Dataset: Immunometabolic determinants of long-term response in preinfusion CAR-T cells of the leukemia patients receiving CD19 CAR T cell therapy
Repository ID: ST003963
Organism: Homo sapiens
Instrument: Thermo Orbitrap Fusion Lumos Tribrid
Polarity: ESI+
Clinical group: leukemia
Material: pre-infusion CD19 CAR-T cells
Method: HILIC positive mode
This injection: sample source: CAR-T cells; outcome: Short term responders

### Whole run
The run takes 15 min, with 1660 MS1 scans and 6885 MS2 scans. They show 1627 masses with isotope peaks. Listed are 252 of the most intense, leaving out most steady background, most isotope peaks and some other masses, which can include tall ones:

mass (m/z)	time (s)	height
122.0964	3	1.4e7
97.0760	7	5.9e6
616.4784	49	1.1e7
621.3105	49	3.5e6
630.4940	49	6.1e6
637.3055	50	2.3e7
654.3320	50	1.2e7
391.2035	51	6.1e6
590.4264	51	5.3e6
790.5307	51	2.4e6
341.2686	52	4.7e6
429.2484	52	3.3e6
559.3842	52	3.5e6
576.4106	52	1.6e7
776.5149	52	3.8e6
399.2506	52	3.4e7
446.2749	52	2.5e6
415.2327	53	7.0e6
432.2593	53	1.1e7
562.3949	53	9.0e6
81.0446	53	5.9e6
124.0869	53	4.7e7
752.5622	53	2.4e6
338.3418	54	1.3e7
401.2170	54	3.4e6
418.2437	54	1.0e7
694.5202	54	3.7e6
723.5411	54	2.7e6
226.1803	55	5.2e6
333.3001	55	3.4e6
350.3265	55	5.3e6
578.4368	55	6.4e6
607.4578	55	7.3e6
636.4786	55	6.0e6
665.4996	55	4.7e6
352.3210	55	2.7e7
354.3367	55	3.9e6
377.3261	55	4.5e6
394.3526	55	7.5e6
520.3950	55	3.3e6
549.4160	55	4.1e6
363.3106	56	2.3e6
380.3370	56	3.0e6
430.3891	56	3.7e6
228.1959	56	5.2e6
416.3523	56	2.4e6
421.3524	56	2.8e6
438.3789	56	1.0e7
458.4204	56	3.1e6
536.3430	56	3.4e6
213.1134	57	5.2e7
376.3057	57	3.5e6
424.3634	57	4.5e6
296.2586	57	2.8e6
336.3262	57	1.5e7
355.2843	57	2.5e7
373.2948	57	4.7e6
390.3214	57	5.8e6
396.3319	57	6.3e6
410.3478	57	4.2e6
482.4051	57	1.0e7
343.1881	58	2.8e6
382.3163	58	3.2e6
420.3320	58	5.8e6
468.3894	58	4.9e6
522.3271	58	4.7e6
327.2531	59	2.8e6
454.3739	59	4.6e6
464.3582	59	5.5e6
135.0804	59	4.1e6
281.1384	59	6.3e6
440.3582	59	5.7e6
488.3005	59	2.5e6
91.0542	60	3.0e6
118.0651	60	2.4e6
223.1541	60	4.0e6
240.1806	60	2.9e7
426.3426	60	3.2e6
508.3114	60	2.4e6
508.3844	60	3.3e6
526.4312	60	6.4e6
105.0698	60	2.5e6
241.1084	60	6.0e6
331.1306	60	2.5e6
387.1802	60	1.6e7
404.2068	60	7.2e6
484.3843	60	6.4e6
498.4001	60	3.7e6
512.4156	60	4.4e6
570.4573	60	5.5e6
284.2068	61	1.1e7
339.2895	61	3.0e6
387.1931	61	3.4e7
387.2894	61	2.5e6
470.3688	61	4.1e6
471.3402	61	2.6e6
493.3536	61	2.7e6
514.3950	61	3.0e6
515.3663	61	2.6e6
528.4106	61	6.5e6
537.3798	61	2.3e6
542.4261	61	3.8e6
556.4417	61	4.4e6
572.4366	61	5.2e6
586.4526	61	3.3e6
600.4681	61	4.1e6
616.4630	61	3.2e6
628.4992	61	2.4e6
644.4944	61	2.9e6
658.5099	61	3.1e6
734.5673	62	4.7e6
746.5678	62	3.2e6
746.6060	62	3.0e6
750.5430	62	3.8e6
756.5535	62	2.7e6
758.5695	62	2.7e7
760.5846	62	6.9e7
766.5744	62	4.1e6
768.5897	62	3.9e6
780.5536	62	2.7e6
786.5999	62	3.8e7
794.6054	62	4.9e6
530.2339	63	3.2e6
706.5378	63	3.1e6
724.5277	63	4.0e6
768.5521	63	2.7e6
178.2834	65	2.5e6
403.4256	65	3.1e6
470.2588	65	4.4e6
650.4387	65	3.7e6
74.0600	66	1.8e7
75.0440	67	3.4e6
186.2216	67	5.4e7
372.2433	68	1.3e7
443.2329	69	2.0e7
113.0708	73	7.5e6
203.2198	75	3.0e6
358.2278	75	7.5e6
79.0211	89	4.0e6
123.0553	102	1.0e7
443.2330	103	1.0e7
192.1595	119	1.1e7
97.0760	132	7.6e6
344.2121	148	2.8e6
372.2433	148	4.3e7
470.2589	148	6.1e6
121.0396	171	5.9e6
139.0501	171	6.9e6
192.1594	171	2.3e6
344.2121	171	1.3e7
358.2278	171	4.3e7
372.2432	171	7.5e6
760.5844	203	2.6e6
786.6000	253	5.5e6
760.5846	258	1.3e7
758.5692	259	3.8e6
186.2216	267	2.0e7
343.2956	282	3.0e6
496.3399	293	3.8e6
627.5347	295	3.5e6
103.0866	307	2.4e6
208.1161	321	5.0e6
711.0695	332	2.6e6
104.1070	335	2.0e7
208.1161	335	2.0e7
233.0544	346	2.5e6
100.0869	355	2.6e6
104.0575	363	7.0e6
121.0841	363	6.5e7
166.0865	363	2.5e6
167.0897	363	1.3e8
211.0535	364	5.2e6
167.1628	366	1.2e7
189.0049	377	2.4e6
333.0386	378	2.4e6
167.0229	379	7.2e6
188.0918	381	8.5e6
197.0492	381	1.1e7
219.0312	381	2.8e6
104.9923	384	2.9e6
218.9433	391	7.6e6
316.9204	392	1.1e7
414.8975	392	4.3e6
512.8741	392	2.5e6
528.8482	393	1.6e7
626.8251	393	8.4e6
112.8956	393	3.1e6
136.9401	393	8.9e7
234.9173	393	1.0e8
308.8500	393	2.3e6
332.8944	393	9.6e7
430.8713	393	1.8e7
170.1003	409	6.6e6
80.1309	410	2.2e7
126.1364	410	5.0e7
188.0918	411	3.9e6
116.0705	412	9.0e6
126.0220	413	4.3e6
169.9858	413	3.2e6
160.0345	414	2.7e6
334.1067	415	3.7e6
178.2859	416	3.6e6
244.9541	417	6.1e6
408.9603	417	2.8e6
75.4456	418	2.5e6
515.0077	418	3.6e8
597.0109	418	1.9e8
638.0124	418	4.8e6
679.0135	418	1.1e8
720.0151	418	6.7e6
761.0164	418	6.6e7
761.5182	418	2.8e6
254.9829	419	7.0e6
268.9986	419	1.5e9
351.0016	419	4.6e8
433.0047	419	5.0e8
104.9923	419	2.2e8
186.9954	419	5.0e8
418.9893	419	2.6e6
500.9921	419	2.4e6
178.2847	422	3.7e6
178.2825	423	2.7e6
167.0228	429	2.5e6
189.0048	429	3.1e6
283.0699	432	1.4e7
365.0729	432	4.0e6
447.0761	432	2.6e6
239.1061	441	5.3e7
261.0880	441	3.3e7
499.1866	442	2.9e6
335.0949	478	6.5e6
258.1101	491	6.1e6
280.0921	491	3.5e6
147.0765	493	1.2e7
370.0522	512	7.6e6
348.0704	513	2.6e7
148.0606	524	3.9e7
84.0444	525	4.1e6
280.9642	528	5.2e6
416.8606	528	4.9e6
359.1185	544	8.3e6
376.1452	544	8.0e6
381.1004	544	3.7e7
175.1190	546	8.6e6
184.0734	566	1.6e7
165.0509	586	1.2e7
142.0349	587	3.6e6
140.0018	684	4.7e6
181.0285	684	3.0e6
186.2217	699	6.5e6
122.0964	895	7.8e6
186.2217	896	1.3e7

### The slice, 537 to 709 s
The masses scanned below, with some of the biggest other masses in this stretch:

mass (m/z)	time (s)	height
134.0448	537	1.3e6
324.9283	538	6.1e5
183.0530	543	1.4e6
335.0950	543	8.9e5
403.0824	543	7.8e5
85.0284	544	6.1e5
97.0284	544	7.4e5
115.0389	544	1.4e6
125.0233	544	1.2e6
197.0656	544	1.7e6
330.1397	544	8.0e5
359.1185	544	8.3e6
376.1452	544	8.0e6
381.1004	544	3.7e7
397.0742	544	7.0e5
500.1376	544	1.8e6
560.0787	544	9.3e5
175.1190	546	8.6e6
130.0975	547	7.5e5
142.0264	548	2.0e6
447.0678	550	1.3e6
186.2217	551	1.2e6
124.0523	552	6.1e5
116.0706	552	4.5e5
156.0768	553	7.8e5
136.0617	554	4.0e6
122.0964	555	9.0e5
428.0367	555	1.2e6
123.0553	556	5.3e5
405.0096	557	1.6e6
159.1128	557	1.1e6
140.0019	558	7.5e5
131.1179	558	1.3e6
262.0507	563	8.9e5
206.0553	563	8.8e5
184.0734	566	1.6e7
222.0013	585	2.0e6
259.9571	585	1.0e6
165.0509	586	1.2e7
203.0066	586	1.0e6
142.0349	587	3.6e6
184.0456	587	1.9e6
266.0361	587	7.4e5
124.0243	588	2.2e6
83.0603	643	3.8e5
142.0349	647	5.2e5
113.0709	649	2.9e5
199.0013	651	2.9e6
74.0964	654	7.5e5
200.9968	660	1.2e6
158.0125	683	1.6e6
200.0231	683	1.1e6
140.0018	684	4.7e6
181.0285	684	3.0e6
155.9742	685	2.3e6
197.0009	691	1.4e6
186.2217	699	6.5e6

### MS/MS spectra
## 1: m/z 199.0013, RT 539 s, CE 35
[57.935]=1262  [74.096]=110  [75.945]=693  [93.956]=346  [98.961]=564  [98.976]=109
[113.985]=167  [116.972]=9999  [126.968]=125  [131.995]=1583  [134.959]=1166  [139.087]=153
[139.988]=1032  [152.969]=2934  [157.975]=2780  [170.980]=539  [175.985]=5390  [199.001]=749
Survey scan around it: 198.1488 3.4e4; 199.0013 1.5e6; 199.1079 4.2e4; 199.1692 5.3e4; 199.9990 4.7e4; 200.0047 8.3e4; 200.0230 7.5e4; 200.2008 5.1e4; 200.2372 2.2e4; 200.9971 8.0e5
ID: Reads as inorganic or metal-containing ion.

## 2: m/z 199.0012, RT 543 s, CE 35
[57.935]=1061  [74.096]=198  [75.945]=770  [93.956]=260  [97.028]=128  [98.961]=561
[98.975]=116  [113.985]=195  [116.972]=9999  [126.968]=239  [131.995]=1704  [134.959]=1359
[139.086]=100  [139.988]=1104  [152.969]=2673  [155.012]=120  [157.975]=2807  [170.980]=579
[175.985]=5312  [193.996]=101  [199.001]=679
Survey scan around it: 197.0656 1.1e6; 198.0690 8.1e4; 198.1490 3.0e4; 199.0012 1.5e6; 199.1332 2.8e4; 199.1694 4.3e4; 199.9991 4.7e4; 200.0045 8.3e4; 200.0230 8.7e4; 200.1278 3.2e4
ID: Reads as inorganic or metal-containing ion.

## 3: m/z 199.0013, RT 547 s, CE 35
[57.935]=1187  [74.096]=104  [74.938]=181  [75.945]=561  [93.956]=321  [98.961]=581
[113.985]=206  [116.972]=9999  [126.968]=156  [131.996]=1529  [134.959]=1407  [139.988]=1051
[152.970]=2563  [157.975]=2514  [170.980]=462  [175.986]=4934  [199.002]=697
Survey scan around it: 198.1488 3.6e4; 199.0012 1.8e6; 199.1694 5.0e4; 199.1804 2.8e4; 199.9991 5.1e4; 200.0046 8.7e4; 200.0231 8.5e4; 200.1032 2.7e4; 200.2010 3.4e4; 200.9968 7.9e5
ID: Reads as inorganic or metal-containing ion.

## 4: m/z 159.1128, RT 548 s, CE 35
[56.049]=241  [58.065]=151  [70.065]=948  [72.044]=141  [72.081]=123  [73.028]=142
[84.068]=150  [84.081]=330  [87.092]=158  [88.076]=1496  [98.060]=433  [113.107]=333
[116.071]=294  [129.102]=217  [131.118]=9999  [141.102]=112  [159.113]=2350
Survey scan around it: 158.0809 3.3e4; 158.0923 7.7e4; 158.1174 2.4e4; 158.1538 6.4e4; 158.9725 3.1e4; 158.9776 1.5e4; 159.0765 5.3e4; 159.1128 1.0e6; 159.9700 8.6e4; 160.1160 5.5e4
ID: [M+H]+ of C7H14N2O2, probably 4-(2-hydroxyethyl)piperazine-1-carbaldehyde, O=CN1CCN(CCO)CC1. Likely class: Diazinanes.
Ranked candidates for C7H14N2O2 [M+H]+:
0.74 4-(2-hydroxyethyl)piperazine-1-carbaldehyde, O=CN1CCN(CCO)CC1
0.03 1-(2-hydroxyethyl)-3-methylpiperazin-2-one, CC1NCCN(CCO)C1=O
0.23 other
Peak assignments:
70.065 C4H8N+ (loss of C3H7NO2)
88.076 C4H10NO+ (loss of C3H5NO)
98.060 C5H8NO+ (loss of C2H7NO)
131.118 C6H15N2O+ (loss of CO)
159.113 C7H15N2O2+ (precursor)

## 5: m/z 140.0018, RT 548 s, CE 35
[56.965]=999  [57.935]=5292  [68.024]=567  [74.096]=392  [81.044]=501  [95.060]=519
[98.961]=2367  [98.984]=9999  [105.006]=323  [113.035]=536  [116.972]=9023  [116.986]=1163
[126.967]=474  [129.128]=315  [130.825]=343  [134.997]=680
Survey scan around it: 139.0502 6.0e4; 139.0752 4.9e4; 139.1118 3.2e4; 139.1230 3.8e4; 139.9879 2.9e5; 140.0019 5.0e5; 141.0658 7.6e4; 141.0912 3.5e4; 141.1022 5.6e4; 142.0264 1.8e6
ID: Reads as inorganic or metal-containing ion.

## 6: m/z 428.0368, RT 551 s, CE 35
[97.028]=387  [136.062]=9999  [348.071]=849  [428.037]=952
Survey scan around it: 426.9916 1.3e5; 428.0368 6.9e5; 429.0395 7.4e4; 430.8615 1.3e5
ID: [M+H]+ of C10H15N5O10P2; best candidate, uncertain: Adenosine 5'-diphosphate, Nc1ncnc2c1ncn2C1OC(COP(=O)(O)OP(=O)(O)O)C(O)C1O. Likely class: Purine nucleotides.
Ranked candidates for C10H15N5O10P2 [M+H]+:
0.61 Adenosine 5'-diphosphate, Nc1ncnc2c1ncn2C1OC(COP(=O)(O)OP(=O)(O)O)C(O)C1O
0.05 Adenosine 3',5'-diphosphate, Nc1ncnc2c1ncn2C1OC(COP(=O)(O)O)C(OP(=O)(O)O)C1O
0.34 other
Peak assignments:
136.062 C5H6N5+
348.071 C10H15N5O7P+ (loss of HPO3)
428.037 C10H16N5O10P2+ (precursor)

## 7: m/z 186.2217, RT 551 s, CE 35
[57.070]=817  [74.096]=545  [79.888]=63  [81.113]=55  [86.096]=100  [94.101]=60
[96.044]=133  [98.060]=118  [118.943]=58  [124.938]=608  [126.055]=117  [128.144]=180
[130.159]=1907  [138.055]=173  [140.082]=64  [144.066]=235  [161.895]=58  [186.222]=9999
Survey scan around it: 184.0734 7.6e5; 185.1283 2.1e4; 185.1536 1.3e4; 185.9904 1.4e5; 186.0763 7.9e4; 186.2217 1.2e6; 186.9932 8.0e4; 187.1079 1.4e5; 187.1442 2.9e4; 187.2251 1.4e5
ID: The ion is C12H28N+. Likely class: Organonitrogen compounds. This scan alone may not settle the call.
Peak assignments:
57.070 C4H9+
74.096 C4H12N+
86.096 C5H12N+
128.144 C8H18N+ (loss of C4H10)
130.159 C8H20N+ (loss of C4H8)
186.222 C12H28N+ (precursor)

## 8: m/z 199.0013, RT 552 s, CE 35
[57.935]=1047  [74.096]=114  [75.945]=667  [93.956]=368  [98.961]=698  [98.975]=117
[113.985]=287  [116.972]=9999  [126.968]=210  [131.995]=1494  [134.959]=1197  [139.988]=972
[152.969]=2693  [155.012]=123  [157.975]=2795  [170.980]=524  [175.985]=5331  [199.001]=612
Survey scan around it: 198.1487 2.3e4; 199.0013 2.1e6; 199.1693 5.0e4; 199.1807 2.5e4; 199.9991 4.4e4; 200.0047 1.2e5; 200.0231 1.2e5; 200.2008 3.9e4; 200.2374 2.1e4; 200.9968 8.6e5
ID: Reads as inorganic or metal-containing ion.

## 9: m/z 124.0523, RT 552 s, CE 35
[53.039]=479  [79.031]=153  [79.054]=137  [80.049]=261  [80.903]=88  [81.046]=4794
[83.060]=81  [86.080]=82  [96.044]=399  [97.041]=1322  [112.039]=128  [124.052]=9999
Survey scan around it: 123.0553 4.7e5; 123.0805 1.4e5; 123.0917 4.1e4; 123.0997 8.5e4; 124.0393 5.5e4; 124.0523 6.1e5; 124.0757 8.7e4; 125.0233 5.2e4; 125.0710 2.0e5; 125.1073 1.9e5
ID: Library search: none. No formula scored well. Mass differences fit HCN to 97.041, HNCO to 81.046. Low-mass fragments fit 96.044 C5H6NO+, 80.049 C5H6N+, 53.039 C4H5+.

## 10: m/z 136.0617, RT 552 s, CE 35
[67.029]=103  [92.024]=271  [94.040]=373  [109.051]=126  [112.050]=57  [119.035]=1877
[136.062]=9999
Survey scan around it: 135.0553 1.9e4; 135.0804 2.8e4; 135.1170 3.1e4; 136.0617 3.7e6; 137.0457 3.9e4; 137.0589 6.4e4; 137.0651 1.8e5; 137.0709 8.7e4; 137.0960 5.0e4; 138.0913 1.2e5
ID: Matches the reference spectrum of Adenine. Formula C5H5N5, ion [M+H]+, structure Nc1ncnc2[nH]cnc12. (Organoheterocyclic compounds / Imidazopyrimidines).
Peak assignments:
67.029 C3H3N2+ (loss of C2H3N3)
92.024 C4H2N3+ (loss of CH4N2)
94.040 C4H4N3+ (loss of CH2N2)
109.051 C4H5N4+ (loss of HCN)
119.035 C5H3N4+ (loss of NH3)
136.062 C5H6N5+ (precursor)

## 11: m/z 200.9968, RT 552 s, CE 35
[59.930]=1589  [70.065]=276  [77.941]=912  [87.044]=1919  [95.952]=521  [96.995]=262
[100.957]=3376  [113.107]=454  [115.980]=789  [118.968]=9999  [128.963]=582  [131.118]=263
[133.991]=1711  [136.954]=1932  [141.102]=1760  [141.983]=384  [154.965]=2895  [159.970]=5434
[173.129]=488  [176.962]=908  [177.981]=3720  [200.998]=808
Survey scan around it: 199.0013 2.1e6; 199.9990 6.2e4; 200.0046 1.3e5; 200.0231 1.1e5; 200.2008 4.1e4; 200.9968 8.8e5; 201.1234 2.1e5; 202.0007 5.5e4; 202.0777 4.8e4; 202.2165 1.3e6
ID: Reads as inorganic or metal-containing ion.

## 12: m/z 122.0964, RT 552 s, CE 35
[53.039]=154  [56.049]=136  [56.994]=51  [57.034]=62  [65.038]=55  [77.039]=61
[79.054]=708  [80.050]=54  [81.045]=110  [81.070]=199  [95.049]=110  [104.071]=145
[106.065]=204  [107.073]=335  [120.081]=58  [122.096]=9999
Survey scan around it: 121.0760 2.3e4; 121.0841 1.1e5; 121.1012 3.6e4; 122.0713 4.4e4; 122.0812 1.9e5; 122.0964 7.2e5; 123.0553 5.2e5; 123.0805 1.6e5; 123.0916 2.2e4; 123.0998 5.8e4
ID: C8H12N+; most likely C8H11N as [M+H]+. No structure assigned. Likely class: Pyridines and derivatives.
Ranked candidates for C8H11N [M+H]+:
0.41 2,4,6-Trimethylpyridine, Cc1cc(C)nc(C)c1
0.06 2,3,6-trimethylpyridine, Cc1ccc(C)c(C)n1
0.53 other
Peak assignments:
53.039 C4H5+ (loss of C4H7N)
56.049 C3H6N+ (loss of C5H6)
65.038 C5H5+ (loss of C3H7N)
77.039 C6H5+ (loss of C2H7N)
79.054 C6H7+ (loss of C2H5N)
80.050 C5H6N+ (loss of C3H6)
81.070 C6H9+ (loss of C2H3N)
106.065 C7H8N+ (loss of CH4)
107.073 C7H9N+•
122.096 C8H12N+ (precursor)

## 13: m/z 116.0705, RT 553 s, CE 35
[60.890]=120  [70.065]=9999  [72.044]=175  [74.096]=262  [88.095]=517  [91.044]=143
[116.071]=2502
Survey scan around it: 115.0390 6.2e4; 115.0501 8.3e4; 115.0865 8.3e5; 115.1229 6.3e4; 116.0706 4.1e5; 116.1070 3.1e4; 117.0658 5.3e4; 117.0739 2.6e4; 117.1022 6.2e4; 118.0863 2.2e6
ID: C5H10NO2+; most likely C5H9NO2 as [M+H]+. No structure assigned. Likely class: Carboxylic acids and derivatives.
Ranked candidates for C5H9NO2 [M+H]+:
0.47 Proline, O=C(O)C1CCCN1
0.53 other
Peak assignments:
70.065 C4H8N+ (loss of CH2O2)
116.071 C5H10NO2+ (precursor)

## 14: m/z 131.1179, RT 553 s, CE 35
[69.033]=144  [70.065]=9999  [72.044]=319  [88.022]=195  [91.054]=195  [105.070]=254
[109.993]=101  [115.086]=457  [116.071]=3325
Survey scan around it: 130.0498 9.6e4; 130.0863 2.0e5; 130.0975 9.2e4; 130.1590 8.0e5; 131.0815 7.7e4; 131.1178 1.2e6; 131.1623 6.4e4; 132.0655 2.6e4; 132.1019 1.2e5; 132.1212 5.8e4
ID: The ion is C6H15N2O+. May be an in-source fragment.
Peak assignments:
70.065 C4H8N+ (loss of C2H7NO)
115.086 C5H11N2O+ (loss of CH4)

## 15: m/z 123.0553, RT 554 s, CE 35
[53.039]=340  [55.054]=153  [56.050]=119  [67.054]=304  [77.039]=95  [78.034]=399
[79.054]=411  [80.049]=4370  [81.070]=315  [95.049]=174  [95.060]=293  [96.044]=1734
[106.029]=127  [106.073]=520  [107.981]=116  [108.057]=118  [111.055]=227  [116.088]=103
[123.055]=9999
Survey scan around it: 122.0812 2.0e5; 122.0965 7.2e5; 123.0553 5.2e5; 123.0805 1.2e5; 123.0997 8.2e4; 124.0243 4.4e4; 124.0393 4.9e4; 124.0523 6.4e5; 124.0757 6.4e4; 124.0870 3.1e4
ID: C6H6N2O, [M+H]+: Nicotinamide or an isomer (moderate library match). NC(=O)c1cccnc1 The spectrum does not separate it from Isonicotinamide (NC(=O)c1ccncc1). Compound class: Pyridines and derivatives.
Peak assignments:
53.039 C4H5+ (loss of C2H2N2O)
78.034 C5H4N+ (loss of CH3NO)
80.049 C5H6N+ (loss of HNCO)
96.044 C5H6NO+ (loss of HCN)
106.029 C6H4NO+ (loss of NH3)
123.055 C6H7N2O+ (precursor)

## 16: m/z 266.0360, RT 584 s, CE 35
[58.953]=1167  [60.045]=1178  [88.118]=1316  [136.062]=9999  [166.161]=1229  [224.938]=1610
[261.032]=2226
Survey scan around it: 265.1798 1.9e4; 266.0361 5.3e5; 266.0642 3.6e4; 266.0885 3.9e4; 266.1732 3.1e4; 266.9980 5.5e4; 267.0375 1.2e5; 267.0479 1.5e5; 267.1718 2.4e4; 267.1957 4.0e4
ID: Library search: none. No formula scored well. Low-mass fragments fit 136.062 C5H6N5+, 60.045 C2H6NO+. Commonly read as 136.062 (protonated adenine), though other structures fit.

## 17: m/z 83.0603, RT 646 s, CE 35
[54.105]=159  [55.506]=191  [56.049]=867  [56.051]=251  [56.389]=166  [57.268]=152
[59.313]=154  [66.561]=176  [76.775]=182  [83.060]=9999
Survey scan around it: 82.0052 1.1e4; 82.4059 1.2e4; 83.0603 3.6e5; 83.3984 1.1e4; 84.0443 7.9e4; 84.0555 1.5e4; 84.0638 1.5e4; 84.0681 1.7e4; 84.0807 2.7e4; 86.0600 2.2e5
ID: The ion is C4H7N2+. This scan alone may not settle the call.

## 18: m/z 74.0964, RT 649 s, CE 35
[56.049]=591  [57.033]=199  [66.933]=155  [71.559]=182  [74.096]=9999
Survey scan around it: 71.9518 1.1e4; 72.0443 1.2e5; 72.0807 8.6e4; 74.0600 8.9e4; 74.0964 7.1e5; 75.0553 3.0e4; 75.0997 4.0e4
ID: The ion is C4H12N+. May be an in-source fragment.

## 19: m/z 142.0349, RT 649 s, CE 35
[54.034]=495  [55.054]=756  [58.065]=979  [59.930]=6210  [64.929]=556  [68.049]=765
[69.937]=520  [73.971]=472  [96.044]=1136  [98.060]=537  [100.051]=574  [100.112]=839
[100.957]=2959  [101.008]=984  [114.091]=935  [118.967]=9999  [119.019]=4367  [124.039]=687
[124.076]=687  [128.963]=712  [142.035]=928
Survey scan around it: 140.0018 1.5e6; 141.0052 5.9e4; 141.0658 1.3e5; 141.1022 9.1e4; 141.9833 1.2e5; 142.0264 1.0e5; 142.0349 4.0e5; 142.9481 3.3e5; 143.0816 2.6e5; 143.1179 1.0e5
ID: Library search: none. No formula scored well.

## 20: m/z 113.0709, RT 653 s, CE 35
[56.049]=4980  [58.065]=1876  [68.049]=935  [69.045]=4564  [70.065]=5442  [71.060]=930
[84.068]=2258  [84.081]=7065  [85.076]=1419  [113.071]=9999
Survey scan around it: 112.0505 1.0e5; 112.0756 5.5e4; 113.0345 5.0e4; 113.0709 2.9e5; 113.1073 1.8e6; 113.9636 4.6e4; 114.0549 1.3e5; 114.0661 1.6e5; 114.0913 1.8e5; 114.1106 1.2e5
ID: The ion is C5H9N2O+. The spectrum may be mixed.
Peak assignments:
56.049 C3H6N+ (loss of C2H3NO)
58.065 C3H8N+ (loss of C2HNO)
68.049 C4H6N+ (loss of CH3NO)
69.045 C3H5N2+ (loss of C2H4O)
70.065 C4H8N+ (loss of HNCO)
71.060 C3H7N2+ (loss of C2H2O)
85.076 C4H9N2+ (loss of CO)
113.071 C5H9N2O+ (precursor)

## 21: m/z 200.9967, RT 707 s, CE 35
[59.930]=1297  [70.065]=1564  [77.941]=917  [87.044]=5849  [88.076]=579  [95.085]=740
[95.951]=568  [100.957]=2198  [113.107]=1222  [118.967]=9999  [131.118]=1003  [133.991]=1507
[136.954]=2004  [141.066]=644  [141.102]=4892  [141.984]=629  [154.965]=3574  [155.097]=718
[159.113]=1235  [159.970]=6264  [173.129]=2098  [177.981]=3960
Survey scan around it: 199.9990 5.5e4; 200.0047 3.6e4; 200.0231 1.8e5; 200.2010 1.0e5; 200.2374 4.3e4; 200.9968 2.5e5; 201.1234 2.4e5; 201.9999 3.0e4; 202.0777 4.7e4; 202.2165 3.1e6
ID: Reads as inorganic or metal-containing ion. The spectrum may be mixed.

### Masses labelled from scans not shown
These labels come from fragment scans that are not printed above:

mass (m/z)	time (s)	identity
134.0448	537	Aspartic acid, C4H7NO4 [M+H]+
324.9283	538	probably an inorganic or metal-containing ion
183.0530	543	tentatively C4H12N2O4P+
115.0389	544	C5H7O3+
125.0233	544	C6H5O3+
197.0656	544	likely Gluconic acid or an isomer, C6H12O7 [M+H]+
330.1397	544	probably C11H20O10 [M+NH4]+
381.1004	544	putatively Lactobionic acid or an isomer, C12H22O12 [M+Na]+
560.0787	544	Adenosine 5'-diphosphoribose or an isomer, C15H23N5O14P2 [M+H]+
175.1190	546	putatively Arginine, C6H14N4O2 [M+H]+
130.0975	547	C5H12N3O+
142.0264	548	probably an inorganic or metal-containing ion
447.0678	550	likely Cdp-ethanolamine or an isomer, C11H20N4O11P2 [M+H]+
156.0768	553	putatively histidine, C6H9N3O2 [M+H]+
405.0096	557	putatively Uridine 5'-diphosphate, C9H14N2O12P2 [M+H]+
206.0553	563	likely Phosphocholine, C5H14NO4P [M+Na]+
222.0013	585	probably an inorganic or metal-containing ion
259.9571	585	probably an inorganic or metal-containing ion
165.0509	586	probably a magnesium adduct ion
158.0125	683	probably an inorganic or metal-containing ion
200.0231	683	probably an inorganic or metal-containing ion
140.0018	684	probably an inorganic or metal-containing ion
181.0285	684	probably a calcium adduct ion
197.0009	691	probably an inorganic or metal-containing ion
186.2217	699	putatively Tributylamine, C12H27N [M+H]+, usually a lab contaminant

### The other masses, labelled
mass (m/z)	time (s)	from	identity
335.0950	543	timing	probably [M+Na]+ of the molecule that gives 330.1397 (C11H20O10)
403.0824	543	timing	probably [M+2Na-H]+ of the molecule that gives 381.1004 (putatively Lactobionic acid or an isomer)
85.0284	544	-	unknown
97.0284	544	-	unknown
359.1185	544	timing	probably [M+H]+ of the molecule that gives 381.1004 (putatively Lactobionic acid or an isomer)
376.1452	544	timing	probably [M+NH4]+ of the molecule that gives 381.1004 (putatively Lactobionic acid or an isomer)
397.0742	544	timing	probably [M+K]+ of the molecule that gives 381.1004 (putatively Lactobionic acid or an isomer)
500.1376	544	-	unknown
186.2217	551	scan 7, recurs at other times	probably C12H28N+ (perhaps background, or a peak's tail)
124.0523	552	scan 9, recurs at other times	unknown (perhaps background, or a peak's tail)
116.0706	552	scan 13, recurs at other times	probably C5H9NO2 [M+H]+ (perhaps background, or a peak's tail)
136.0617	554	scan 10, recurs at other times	putatively Adenine, C5H5N5 [M+H]+ (perhaps background, or a peak's tail)
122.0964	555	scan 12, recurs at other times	probably C8H11N [M+H]+ (perhaps background, or a peak's tail)
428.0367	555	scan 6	tentatively Adenosine 5'-diphosphate, C10H15N5O10P2 [M+H]+
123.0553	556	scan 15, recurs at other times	tentatively Nicotinamide or an isomer, C6H6N2O [M+H]+ (perhaps background, or a peak's tail)
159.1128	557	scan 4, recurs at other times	likely 4-(2-hydroxyethyl)piperazine-1-carbaldehyde, C7H14N2O2 [M+H]+, usually a lab contaminant (perhaps background, or a peak's tail)
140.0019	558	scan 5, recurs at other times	probably an inorganic or metal-containing ion (perhaps background, or a peak's tail)
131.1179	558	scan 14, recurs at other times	C6H15N2O+ (perhaps background, or a peak's tail)
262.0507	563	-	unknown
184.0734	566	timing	probably [M+H]+ of the molecule that gives 206.0553 (likely Phosphocholine)
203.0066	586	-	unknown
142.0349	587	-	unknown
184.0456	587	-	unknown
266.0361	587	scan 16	unknown
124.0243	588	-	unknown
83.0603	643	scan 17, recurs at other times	probably C4H7N2+ (perhaps background, or a peak's tail)
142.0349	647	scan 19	unknown
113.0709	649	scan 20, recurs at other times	C5H9N2O+ (the spectrum may be mixed) (perhaps background, or a peak's tail)
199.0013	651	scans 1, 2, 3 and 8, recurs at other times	probably an inorganic or metal-containing ion (perhaps background, or a peak's tail)
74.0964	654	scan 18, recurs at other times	probably C4H12N+ (perhaps background, or a peak's tail)
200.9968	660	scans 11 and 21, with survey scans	probably an isotope peak of 199.0013
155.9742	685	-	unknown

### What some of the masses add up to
- At 544 s, 5 masses probably come from one molecule, putatively Lactobionic acid or an isomer (C12H22O12): 381.1004 [M+Na]+, 359.1185 [M+H]+, 376.1452 [M+NH4]+, 397.0742 [M+K]+ and 403.0824 [M+2Na-H]+.
- At 544 s, 2 masses probably come from one molecule, C11H20O10: 330.1397 [M+NH4]+ and 335.0950 [M+Na]+.
- At 563 s, 2 masses probably come from one molecule, likely Phosphocholine (C5H14NO4P): 206.0553 [M+Na]+ and 184.0734 [M+H]+.